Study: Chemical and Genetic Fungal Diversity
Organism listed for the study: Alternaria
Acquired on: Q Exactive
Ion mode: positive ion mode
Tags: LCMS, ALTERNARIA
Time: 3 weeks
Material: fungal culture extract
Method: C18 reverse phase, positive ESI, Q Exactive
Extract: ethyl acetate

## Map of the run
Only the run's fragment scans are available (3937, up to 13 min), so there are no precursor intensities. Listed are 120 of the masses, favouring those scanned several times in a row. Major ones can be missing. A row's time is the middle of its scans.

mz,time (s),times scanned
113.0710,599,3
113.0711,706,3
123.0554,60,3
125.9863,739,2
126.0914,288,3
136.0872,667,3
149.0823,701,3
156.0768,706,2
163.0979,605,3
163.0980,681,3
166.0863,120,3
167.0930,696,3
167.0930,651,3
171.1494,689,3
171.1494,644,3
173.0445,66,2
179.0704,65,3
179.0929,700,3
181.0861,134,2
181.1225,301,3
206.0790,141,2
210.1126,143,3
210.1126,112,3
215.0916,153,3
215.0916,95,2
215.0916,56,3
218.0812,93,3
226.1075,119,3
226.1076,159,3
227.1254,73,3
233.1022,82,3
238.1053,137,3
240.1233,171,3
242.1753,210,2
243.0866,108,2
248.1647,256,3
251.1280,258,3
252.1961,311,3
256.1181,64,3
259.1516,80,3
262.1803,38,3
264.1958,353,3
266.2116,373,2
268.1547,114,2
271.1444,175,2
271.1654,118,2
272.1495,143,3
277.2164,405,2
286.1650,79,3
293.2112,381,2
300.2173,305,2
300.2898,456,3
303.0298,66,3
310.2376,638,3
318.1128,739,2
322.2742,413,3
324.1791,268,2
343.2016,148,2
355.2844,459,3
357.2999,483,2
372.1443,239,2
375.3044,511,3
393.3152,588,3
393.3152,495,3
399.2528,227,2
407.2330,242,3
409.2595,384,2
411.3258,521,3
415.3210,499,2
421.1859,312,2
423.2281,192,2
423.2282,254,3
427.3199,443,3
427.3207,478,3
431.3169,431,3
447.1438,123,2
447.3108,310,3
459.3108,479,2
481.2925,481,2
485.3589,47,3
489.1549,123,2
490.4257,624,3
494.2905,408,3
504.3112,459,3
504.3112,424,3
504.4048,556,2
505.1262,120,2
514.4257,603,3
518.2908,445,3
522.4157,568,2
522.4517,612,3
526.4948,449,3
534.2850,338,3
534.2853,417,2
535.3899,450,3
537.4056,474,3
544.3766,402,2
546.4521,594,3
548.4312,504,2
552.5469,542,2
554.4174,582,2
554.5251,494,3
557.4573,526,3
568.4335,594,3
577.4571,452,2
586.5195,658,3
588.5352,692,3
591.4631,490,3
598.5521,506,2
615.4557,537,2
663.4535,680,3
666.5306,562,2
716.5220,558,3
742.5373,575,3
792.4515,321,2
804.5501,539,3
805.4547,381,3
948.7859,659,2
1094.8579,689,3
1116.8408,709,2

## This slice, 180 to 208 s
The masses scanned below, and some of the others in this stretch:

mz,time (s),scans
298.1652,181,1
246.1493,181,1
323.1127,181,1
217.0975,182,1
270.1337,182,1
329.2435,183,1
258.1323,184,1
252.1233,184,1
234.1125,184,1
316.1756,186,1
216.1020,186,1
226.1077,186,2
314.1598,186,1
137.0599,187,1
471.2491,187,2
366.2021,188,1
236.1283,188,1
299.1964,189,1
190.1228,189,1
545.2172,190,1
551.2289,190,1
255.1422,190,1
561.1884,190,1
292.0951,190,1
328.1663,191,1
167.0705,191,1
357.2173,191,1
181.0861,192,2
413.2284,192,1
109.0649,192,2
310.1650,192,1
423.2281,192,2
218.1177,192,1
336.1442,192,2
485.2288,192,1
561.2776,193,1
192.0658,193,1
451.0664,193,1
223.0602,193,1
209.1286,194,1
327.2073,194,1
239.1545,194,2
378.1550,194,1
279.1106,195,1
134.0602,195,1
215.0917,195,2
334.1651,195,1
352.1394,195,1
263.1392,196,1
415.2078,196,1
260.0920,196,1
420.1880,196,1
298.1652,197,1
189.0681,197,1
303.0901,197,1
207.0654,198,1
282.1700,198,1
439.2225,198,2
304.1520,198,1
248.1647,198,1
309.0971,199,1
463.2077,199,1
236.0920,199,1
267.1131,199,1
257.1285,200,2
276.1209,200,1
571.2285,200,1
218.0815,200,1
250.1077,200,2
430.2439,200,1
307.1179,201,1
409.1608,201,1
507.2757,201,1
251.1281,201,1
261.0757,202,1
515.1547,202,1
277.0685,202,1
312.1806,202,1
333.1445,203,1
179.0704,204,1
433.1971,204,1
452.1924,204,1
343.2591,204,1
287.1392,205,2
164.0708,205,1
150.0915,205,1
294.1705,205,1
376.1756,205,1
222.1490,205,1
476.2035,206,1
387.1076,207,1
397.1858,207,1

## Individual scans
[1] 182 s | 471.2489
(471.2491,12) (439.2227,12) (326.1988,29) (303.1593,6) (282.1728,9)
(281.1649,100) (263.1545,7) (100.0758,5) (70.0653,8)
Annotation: Mass differences fit CH4O to 439.2227. Ranked ion formulas (unconfirmed): C26H35N2O6+, score 0.73. Under C26H35N2O6+: fragment formulas: 439.2227 C25H31N2O5+, 303.1593 C18H23O4+, 281.1649 C18H21N2O+, 263.1545 C18H19N2+, 100.0758 C5H10NO+, 70.0653 C4H8N+.

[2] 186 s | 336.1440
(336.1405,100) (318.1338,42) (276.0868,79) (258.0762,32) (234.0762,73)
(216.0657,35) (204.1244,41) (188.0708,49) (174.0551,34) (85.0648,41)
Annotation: Reads as metal adduct ion.

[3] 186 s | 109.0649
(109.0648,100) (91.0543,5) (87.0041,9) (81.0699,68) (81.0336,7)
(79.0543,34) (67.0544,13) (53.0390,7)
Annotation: The ion is C7H9O+.
Fragment ions: 53.0390 C4H5+ (C3H4O lost); 67.0544 C5H7+ (C2H2O lost); 79.0543 C6H7+ (CH2O lost); 81.0336 C5H5O+ (C2H4 lost); 81.0699 C6H9+ (CO lost); 91.0543 C7H7+ (H2O lost); 109.0648 C7H9O+ precursor

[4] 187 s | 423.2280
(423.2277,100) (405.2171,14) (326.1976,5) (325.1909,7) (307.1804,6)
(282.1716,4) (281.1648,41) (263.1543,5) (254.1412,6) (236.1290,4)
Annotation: Ion C25H31N2O4+, likely [M+H]+ of C25H30N2O4; structure open.
Fragment ions: 236.1290 C13H18NO3+; 254.1412 C16H18N2O+•; 263.1543 C18H19N2+; 281.1648 C18H21N2O+; 307.1804 C20H23N2O+; 325.1909 C20H25N2O2+ (C5H6O2 lost); 405.2171 C25H29N2O3+ (H2O lost); 423.2277 C25H31N2O4+ precursor

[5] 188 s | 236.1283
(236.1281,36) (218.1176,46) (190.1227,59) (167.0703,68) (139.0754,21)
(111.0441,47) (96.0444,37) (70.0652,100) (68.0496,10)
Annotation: The ion is C13H18NO3+.
Fragment ions: 68.0496 C4H6N+; 70.0652 C4H8N+; 96.0444 C5H6NO+; 111.0441 C6H7O2+; 139.0754 C8H11O2+ (C5H7NO lost); 167.0703 C9H11O3+ (C4H7N lost); 190.1227 C12H16NO+ (CH2O2 lost); 218.1176 C13H16NO2+ (H2O lost); 236.1281 C13H18NO3+ precursor

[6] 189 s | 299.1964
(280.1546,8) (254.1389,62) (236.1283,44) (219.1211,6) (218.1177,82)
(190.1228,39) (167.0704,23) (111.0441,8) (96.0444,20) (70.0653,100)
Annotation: Best ion formula, uncertain: C15H27N2O4+.
Fragment ions: 70.0653 C4H8N+; 96.0444 C5H6NO+; 111.0441 C6H7O2+; 167.0704 C9H11O3+; 190.1228 C12H16NO+; 218.1177 C13H16NO2+; 236.1283 C13H18NO3+; 254.1389 C13H20NO4+ (C2H7N lost)

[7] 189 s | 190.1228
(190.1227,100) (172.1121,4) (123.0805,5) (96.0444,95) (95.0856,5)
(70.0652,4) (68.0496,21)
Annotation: The ion is C12H16NO+.
Fragment ions: 68.0496 C4H6N+; 70.0652 C4H8N+; 95.0856 C7H11+ (C5H5NO lost); 96.0444 C5H6NO+ (C7H10 lost); 123.0805 C8H11O+ (C4H5N lost); 172.1121 C12H14N+ (H2O lost); 190.1227 C12H16NO+ precursor

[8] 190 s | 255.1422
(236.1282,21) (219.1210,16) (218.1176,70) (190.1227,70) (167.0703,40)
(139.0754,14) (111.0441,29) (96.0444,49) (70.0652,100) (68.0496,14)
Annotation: Ion C13H20NO4+, likely [M+H]+ of C13H19NO4; structure open. The selected precursor is its M+1 isotope peak.

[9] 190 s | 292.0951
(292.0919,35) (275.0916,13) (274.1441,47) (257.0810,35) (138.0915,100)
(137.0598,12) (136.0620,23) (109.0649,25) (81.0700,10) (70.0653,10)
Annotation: Low-mass fragments fit 138.0915 C8H12NO+, 137.0598 C8H9O2+, 136.0620 C5H6N5+, 109.0649 C7H9O+, 81.0700 C6H9+, 70.0653 C4H8N+. Possible markers: 136.0620 (protonated adenine).

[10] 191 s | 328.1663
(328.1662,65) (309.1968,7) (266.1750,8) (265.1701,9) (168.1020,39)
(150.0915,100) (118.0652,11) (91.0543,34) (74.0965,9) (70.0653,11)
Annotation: Low-mass fragments fit 150.0915 C9H12NO+, 118.0652 C8H8N+, 91.0543 C7H7+, 74.0965 C4H12N+, 70.0653 C4H8N+. Possible markers: 91.0543 (benzyl or tropylium). Ranked ion formulas (unconfirmed): C18H22N3O3+, score 0.17.

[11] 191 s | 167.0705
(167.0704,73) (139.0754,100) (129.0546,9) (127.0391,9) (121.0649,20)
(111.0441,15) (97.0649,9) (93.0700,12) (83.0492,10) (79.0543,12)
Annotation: The ion is C9H11O3+.
Fragment ions: 79.0543 C6H7+ (C3H4O3 lost); 83.0492 C5H7O+ (C4H4O2 lost); 93.0700 C7H9+ (C2H2O3 lost); 97.0649 C6H9O+ (C3H2O2 lost); 111.0441 C6H7O2+ (C3H4O lost); 121.0649 C8H9O+ (CH2O2 lost); 127.0391 C6H7O3+ (C3H4 lost); 129.0546 C6H9O3+ (C3H2 lost); 139.0754 C8H11O2+ (CO lost); 167.0704 C9H11O3+ precursor

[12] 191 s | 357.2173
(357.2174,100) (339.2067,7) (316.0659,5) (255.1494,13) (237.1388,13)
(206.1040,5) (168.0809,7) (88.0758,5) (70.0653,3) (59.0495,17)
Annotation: Best ion formula, uncertain: C21H29N2O3+.
Fragment ions: 59.0495 C3H7O+; 70.0653 C4H8N+; 88.0758 C4H10NO+; 168.0809 C12H10N+; 237.1388 C16H17N2+; 255.1494 C16H19N2O+; 339.2067 C21H27N2O2+ (H2O lost); 357.2174 C21H29N2O3+ precursor

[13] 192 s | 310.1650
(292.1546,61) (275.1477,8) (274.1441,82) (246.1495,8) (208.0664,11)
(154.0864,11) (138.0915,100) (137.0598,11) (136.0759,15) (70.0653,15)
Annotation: The ion is C16H24NO5+.
Fragment ions: 70.0653 C4H8N+; 136.0759 C8H10NO+; 137.0598 C8H9O2+; 138.0915 C8H12NO+; 154.0864 C8H12NO2+; 246.1495 C15H20NO2+ (CH2O2 + H2O lost); 274.1441 C16H20NO3+ (2 H2O lost); 292.1546 C16H22NO4+ (H2O lost)

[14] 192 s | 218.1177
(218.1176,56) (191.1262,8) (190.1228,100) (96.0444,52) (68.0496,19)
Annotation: The ion is C13H16NO2+.
Fragment ions: 68.0496 C4H6N+; 96.0444 C5H6NO+; 190.1228 C12H16NO+ (CO lost); 218.1176 C13H16NO2+ precursor

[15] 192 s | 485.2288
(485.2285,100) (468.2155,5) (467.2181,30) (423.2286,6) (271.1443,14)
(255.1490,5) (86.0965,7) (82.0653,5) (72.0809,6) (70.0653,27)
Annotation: Best ion formula, uncertain: C26H33N2O7+.
Fragment ions: 70.0653 C4H8N+; 72.0809 C4H10N+; 82.0653 C5H8N+; 86.0965 C5H12N+; 255.1490 C16H19N2O+; 271.1443 C16H19N2O2+; 423.2286 C25H31N2O4+ (CH2O3 lost); 467.2181 C26H31N2O6+ (H2O lost); 485.2285 C26H33N2O7+ precursor

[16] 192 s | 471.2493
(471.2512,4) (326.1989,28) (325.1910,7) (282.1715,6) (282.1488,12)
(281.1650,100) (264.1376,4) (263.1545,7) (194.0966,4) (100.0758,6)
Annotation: Ranked ion formulas (unconfirmed): C26H35N2O6+, score 0.60. Under C26H35N2O6+: fragments: 325.1910 C20H25N2O2+, 282.1488 C18H20NO2+, 281.1650 C18H21N2O+, 264.1376 C18H18NO+, 263.1545 C18H19N2+, 194.0966 C14H12N+, 100.0758 C5H10NO+.

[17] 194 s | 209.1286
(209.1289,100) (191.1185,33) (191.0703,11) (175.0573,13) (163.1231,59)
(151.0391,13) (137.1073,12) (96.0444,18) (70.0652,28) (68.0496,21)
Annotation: The ion is C11H17N2O2+.
Fragment ions: 68.0496 C4H6N+; 70.0652 C4H8N+; 96.0444 C5H6NO+; 137.1073 C8H13N2+ (C3H4O2 lost); 163.1231 C10H15N2+ (CH2O2 lost); 191.1185 C11H15N2O+ (H2O lost); 209.1289 C11H17N2O2+ precursor

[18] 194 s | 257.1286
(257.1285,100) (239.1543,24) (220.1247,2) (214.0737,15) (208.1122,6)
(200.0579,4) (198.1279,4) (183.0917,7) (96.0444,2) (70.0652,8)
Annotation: The ion is C15H17N2O2+.
Fragment ions: 70.0652 C4H8N+; 96.0444 C5H6NO+; 183.0917 C12H11N2+ (C3H6O2 lost); 198.1279 C14H16N+ (CHNO2 lost); 200.0579 C11H8N2O2+•; 214.0737 C12H10N2O2+•; 257.1285 C15H17N2O2+ precursor

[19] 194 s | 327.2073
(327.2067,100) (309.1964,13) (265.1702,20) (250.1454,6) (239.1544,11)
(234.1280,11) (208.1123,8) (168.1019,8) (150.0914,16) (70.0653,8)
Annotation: Best ion formula, uncertain: C20H27N2O2+.
Fragment ions: 70.0653 C4H8N+; 150.0914 C9H12NO+; 168.1019 C9H14NO2+; 208.1123 C15H14N+; 234.1280 C17H16N+; 239.1544 C16H19N2+ (C4H8O2 lost); 265.1702 C18H21N2+ (C2H6O2 lost); 309.1964 C20H25N2O+ (H2O lost); 327.2067 C20H27N2O2+ precursor

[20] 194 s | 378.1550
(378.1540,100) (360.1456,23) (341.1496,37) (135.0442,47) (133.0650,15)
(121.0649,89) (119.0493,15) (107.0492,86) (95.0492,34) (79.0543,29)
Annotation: The ion is C19H24NO7+.
Fragment ions: 79.0543 C6H7+; 95.0492 C6H7O+; 107.0492 C7H7O+; 119.0493 C8H7O+; 121.0649 C8H9O+; 133.0650 C9H9O+; 135.0442 C8H7O2+; 360.1456 C19H22NO6+ (H2O lost); 378.1540 C19H24NO7+ precursor

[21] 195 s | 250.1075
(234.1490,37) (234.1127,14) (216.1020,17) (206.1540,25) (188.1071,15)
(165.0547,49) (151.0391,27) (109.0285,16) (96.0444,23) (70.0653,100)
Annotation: Best ion formula, uncertain: C13H16NO4+.
Fragment ions: 70.0653 C4H8N+; 96.0444 C5H6NO+; 109.0285 C6H5O2+; 151.0391 C8H7O3+ (C5H9NO lost); 165.0547 C9H9O3+ (C4H7NO lost); 188.1071 C12H14NO+ (CH2O3 lost)

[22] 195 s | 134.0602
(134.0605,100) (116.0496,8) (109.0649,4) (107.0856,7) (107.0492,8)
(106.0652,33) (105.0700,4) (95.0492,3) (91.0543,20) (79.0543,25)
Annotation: The ion is C8H8NO+.
Fragment ions: 79.0543 C6H7+ (C2HNO lost); 91.0543 C7H7+ (HNCO lost); 95.0492 C6H7O+ (C2HN lost); 106.0652 C7H8N+ (CO lost); 107.0492 C7H7O+ (HCN lost); 116.0496 C8H6N+ (H2O lost); 134.0605 C8H8NO+ precursor

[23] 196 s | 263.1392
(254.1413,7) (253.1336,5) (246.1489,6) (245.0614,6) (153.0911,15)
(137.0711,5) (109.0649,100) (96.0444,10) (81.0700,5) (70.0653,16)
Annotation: Ion C14H19N2O3+, likely [M+H]+ of C14H18N2O3; structure open.
Fragment ions: 70.0653 C4H8N+; 81.0700 C6H9+; 96.0444 C5H6NO+; 109.0649 C7H9O+; 137.0711 C7H9N2O+; 153.0911 C9H13O2+

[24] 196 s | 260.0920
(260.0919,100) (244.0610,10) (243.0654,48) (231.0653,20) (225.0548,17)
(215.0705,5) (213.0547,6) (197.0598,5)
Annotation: The ion is C14H14NO4+.
Fragment ions: 197.0598 C13H9O2+ (CH5NO2 lost); 213.0547 C13H9O3+ (CH5NO lost); 215.0705 C13H11O3+ (CH3NO lost); 225.0548 C14H9O3+ (H2O + NH3 lost); 231.0653 C13H11O4+ (CH3N lost); 243.0654 C14H11O4+ (NH3 lost); 244.0610 C13H10NO4+ (CH4 lost); 260.0919 C14H14NO4+ precursor

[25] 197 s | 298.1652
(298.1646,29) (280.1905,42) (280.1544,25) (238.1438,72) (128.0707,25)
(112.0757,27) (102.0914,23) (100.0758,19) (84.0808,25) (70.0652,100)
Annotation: The ion is C15H24NO5+.
Fragment ions: 70.0652 C4H8N+; 84.0808 C5H10N+; 100.0758 C5H10NO+; 102.0914 C5H12NO+; 112.0757 C6H10NO+; 128.0707 C6H10NO2+; 238.1438 C13H20NO3+ (C2H4O2 lost); 280.1544 C15H22NO4+ (H2O lost); 298.1646 C15H24NO5+ precursor

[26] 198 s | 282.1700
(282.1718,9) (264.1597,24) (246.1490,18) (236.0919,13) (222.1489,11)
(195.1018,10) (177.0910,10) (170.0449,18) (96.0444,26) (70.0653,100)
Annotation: Ion C15H24NO4+, likely [M+H]+ of C15H23NO4; structure open.
Fragment ions: 70.0653 C4H8N+; 96.0444 C5H6NO+; 170.0449 C7H8NO4+; 177.0910 C11H13O2+; 195.1018 C11H15O3+ (C4H9NO lost); 222.1489 C13H20NO2+ (C2H4O2 lost); 246.1490 C15H20NO2+ (2 H2O lost); 264.1597 C15H22NO3+ (H2O lost); 282.1718 C15H24NO4+ precursor

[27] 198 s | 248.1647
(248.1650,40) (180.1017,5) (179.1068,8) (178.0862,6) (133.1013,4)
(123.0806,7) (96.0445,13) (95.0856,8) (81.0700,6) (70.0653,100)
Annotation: The ion is C15H22NO2+. Class: Organooxygen compounds.
Fragment ions: 70.0653 C4H8N+; 81.0700 C6H9+; 95.0856 C7H11+; 96.0445 C5H6NO+; 123.0806 C8H11O+; 133.1013 C10H13+; 178.0862 C10H12NO2+ (C5H10 lost); 179.1068 C11H15O2+ (C4H7N lost); 180.1017 C10H14NO2+ (C5H8 lost); 248.1650 C15H22NO2+ precursor
Possible structures for C15H21NO2 [M+H]+ (probability): CC=CC=CCCC(=O)C(C)C(=O)N1C=CCC1 (in silico) 18%; not listed 82%

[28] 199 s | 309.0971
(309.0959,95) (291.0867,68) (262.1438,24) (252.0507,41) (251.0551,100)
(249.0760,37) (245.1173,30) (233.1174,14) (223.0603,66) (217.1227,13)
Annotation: The ion is C15H17O7+.
Fragment ions: 223.0603 C11H11O5+ (C4H6O2 lost); 249.0760 C13H13O5+ (C2H4O2 lost); 251.0551 C12H11O6+ (C3H6O lost); 291.0867 C15H15O6+ (H2O lost); 309.0959 C15H17O7+ precursor

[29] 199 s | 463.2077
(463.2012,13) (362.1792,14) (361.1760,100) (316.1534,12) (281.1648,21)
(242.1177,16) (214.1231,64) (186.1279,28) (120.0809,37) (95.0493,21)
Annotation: Best ion formula, uncertain: C23H31N2O8+.
Fragment ions: 95.0493 C6H7O+; 120.0809 C8H10N+; 186.1279 C13H16N+; 214.1231 C14H16NO+; 242.1177 C15H16NO2+; 281.1648 C18H21N2O+; 361.1760 C19H25N2O5+

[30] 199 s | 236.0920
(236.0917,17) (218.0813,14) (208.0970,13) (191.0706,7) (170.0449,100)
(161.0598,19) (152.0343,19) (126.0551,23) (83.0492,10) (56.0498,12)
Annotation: The ion is C12H14NO4+.
Fragment ions: 56.0498 C3H6N+; 83.0492 C5H7O+; 126.0551 C6H8NO2+; 152.0343 C7H6NO3+ (C5H8O lost); 161.0598 C10H9O2+ (C2H5NO2 lost); 170.0449 C7H8NO4+ (C5H6 lost); 191.0706 C11H11O3+ (CH3NO lost); 208.0970 C11H14NO3+ (CO lost); 218.0813 C12H12NO3+ (H2O lost); 236.0917 C12H14NO4+ precursor

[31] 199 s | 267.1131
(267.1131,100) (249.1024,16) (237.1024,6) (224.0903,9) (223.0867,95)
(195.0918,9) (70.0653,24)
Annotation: The ion is C16H15N2O2+.
Fragment ions: 70.0653 C4H8N+; 195.0918 C13H11N2+ (C3H4O2 lost); 223.0867 C14H11N2O+ (C2H4O lost); 237.1024 C15H13N2O+ (CH2O lost); 249.1024 C16H13N2O+ (H2O lost); 267.1131 C16H15N2O2+ precursor

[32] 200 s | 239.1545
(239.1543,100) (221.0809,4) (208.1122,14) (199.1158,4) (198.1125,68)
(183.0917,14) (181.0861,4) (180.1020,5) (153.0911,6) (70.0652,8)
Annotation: Best ion formula, uncertain: C16H19N2+.

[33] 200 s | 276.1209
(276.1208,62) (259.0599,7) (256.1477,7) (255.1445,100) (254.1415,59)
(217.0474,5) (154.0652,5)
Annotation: Best ion formula, uncertain: C13H19NNaO4+. A better scan would help confirm this. Much of the strong signal is not assigned to this ion.

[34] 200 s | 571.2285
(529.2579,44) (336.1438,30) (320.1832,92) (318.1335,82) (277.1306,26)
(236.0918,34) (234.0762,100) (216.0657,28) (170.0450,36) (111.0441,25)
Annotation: Low-mass fragments fit 170.0450 C7H8NO4+, 111.0441 C6H7O2+. Ranked ion formulas (unconfirmed): C29H35N2O10+, score 0.28.

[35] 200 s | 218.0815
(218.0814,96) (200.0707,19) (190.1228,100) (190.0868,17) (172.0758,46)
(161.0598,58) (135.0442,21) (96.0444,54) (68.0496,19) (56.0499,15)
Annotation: Ion C12H12NO3+, likely [M+H]+ of C12H11NO3; structure open.
Fragment ions: 56.0499 C3H6N+; 68.0496 C4H6N+; 96.0444 C5H6NO+; 135.0442 C8H7O2+ (C4H5NO lost); 161.0598 C10H9O2+ (C2H3NO lost); 172.0758 C11H10NO+ (CH2O2 lost); 190.0868 C11H12NO2+ (CO lost); 200.0707 C12H10NO2+ (H2O lost); 218.0814 C12H12NO3+ precursor
Possible structures for C12H11NO3 [M+H]+ (probability): Vermelhotin, CC=CC1=CC=CC(=C2C(=O)CNC2=O)O1 52%; 2-hydroxy-3-methyl-8-(methylamino)naphthalene-5,6-dione, CNC1=CC(=O)C(=O)c2cc(C)c(O)cc21 5%; not listed 43%

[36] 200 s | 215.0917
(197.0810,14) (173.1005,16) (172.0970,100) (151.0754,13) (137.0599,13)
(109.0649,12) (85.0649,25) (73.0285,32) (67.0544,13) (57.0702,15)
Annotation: The ion is C10H15O5+.
Fragment ions: 57.0702 C4H9+; 67.0544 C5H7+; 73.0285 C3H5O2+; 85.0649 C5H9O+; 109.0649 C7H9O+; 137.0599 C8H9O2+ (C2H6O3 lost); 151.0754 C9H11O2+ (CH2O2 + H2O lost); 197.0810 C10H13O4+ (H2O lost)
Possible structures for C10H14O5 [M+H]+ (probability): Decarestrictine Q, CC1CC2OC2C(=O)CC(O)CC(=O)O1 6%; Botryolide A, CC1CC2OC2C2OC2C(O)CC(=O)O1 5%; not listed 89%

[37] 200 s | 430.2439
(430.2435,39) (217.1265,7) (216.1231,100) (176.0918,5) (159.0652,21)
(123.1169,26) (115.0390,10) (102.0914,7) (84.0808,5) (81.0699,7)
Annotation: [M+H]+ of C21H35NO8, probably COC(=O)CCC(=O)OCCN1C(C)(C)CC(OC(=O)CCC(=O)OC)CC1(C)C. Class: Carboxylic acids and derivatives.
Fragment ions: 81.0699 C6H9+; 84.0808 C5H10N+ tetrahydropyridinium (piperidine type); 102.0914 C5H12NO+; 115.0390 C5H7O3+ (*C(=O)CCC(=O)OC); 123.1169 C9H15+; 159.0652 C7H11O4+ (*CCOC(=O)CCC(=O)OC); 176.0918 C7H14NO4+; 216.1231 C10H18NO4+; 430.2435 C21H36NO8+ precursor
Possible structures for C21H35NO8 [M+H]+ (probability): COC(=O)CCC(=O)OCCN1C(C)(C)CC(OC(=O)CCC(=O)OC)CC1(C)C 78%; not listed 22%

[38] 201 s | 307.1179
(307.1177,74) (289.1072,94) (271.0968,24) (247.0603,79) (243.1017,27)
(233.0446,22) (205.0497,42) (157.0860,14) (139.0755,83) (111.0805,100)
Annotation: The ion is C16H19O6+.
Fragment ions: 111.0805 C7H11O+; 139.0755 C8H11O2+; 157.0860 C8H13O3+; 205.0497 C11H9O4+; 233.0446 C12H9O5+ (C4H10O lost); 243.1017 C15H15O3+ (CH2O2 + H2O lost); 247.0603 C13H11O5+ (C3H8O lost); 271.0968 C16H15O4+ (2 H2O lost); 289.1072 C16H17O5+ (H2O lost); 307.1177 C16H19O6+ precursor

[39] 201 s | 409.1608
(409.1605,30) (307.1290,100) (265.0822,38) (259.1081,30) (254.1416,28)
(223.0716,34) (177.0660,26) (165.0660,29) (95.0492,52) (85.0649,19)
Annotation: Ion C19H25N2O8+, likely [M+H]+ of C19H24N2O8; structure open.
Fragment ions: 85.0649 C5H9O+; 95.0492 C6H7O+; 165.0660 C8H9N2O2+; 177.0660 C9H9N2O2+; 223.0716 C10H11N2O4+; 254.1416 C16H18N2O+•; 259.1081 C14H15N2O3+; 265.0822 C12H13N2O5+; 307.1290 C15H19N2O5+; 409.1605 C19H25N2O8+ precursor

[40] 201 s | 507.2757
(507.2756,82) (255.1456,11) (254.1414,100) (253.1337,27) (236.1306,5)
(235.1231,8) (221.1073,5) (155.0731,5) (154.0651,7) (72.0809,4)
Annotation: Best ion formula, uncertain: C32H35N4O2+.
Fragment ions: 72.0809 C4H10N+; 154.0651 C11H8N+; 221.1073 C15H13N2+; 235.1231 C16H15N2+; 253.1337 C16H17N2O+; 254.1414 C16H18N2O+•; 507.2756 C32H35N4O2+ precursor

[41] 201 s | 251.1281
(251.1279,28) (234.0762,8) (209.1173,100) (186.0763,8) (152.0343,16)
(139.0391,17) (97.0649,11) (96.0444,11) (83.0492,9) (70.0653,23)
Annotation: Mass differences fit C2H2O to 209.1173. Low-mass fragments fit 139.0391 C7H7O3+, 97.0649 C6H9O+, 83.0492 C5H7O+, 70.0653 C4H8N+. Possible markers: 70.0653 (proline immonium).

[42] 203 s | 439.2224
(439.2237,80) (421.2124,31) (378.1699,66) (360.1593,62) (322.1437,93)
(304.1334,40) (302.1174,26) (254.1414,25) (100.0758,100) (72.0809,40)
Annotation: Best ion formula, uncertain: C25H31N2O5+.
Fragment ions: 72.0809 C4H10N+; 100.0758 C5H10NO+; 254.1414 C16H18N2O+•; 304.1334 C20H18NO2+; 322.1437 C20H20NO3+; 360.1593 C23H22NO3+; 378.1699 C23H24NO4+ (C2H7NO lost); 421.2124 C25H29N2O4+ (H2O lost); 439.2237 C25H31N2O5+ precursor

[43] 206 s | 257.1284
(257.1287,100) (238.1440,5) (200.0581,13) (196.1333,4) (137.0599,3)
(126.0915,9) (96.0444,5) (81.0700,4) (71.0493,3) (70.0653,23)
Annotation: Best ion formula, uncertain: C15H17N2O2+.
Fragment ions: 70.0653 C4H8N+; 71.0493 C4H7O+; 81.0700 C6H9+; 96.0444 C5H6NO+; 126.0915 C7H12NO+; 137.0599 C8H9O2+; 200.0581 C11H8N2O2+•; 257.1287 C15H17N2O2+ precursor

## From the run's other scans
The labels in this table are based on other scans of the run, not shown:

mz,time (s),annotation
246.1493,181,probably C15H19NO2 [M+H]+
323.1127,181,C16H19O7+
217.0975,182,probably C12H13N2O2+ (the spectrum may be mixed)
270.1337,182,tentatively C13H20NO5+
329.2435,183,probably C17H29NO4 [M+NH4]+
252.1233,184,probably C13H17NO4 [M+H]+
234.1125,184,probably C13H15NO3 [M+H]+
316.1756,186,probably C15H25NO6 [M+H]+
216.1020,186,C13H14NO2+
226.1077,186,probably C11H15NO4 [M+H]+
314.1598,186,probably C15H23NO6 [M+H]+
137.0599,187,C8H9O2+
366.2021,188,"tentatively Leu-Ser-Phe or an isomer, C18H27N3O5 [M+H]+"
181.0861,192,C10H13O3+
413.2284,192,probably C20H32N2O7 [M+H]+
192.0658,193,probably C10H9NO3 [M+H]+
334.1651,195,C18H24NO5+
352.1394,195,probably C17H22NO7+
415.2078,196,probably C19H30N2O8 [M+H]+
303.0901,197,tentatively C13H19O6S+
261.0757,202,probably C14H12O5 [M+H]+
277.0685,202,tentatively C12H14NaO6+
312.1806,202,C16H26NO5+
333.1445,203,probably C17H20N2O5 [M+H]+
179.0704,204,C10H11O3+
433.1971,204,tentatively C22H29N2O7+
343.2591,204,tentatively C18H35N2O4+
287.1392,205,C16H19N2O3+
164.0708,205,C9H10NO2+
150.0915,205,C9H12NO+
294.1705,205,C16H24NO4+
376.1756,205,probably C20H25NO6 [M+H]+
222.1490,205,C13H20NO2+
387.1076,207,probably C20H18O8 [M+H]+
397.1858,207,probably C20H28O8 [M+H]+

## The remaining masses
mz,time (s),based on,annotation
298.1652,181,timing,probably [M+H-H2O]+ of the molecule that gives 316.1756 (C15H25NO6)
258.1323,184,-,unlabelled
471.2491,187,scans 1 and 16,unlabelled
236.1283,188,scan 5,C13H18NO3+
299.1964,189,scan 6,tentatively C15H27N2O4+
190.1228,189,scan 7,C12H16NO+
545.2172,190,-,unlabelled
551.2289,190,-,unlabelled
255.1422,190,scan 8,perhaps an isotope peak of C13H20NO4+
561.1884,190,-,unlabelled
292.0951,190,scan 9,unlabelled
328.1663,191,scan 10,unlabelled
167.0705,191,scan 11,C9H11O3+
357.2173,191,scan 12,tentatively C21H29N2O3+
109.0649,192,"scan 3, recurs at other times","C7H9O+ (perhaps background, or a peak's tail)"
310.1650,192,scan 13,C16H24NO5+
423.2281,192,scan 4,probably C25H30N2O4 [M+H]+
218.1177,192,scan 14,C13H16NO2+
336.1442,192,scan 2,probably a metal adduct ion
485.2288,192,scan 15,tentatively C26H33N2O7+
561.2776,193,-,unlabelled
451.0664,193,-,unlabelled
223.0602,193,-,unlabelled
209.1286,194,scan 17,C11H17N2O2+
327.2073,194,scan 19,tentatively C20H27N2O2+
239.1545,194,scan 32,tentatively C16H19N2+
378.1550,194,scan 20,C19H24NO7+
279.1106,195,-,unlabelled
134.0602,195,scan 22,C8H8NO+
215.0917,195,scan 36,C10H15O5+
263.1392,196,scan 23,probably C14H18N2O3 [M+H]+
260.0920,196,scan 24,C14H14NO4+
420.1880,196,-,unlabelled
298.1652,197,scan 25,C15H24NO5+
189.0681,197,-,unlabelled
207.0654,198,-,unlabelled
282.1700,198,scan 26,probably C15H23NO4 [M+H]+
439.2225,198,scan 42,tentatively C25H31N2O5+
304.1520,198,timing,probably [M+Na]+ of the molecule that gives 282.1700 (C15H23NO4)
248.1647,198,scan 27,C15H22NO2+
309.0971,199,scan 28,C15H17O7+
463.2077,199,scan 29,tentatively C23H31N2O8+
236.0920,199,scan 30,C12H14NO4+
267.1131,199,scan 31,C16H15N2O2+
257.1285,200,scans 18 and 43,C15H17N2O2+
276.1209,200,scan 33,tentatively C13H19NNaO4+ (the spectrum may be mixed)
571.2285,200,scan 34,unlabelled
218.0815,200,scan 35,probably C12H11NO3 [M+H]+
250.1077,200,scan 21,tentatively C13H16NO4+
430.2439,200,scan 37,"likely COC(=O)CCC(=O)OCCN1C(C)(C)CC(OC(=O)CCC(=O)OC)CC1(C)C, C21H35NO8 [M+H]+, usually a lab contaminant"
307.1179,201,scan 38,C16H19O6+
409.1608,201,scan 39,probably C19H24N2O8 [M+H]+
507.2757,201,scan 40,tentatively C32H35N4O2+
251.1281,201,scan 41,unlabelled
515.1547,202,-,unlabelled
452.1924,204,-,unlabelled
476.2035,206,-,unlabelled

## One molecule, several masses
- At 186 s, 2 masses probably come from one molecule, C15H25NO6: 316.1756 [M+H]+ and 298.1652 [M+H-H2O]+.
- At 198 s, 2 masses probably come from one molecule, C15H23NO4: 282.1700 [M+H]+ and 304.1520 [M+Na]+.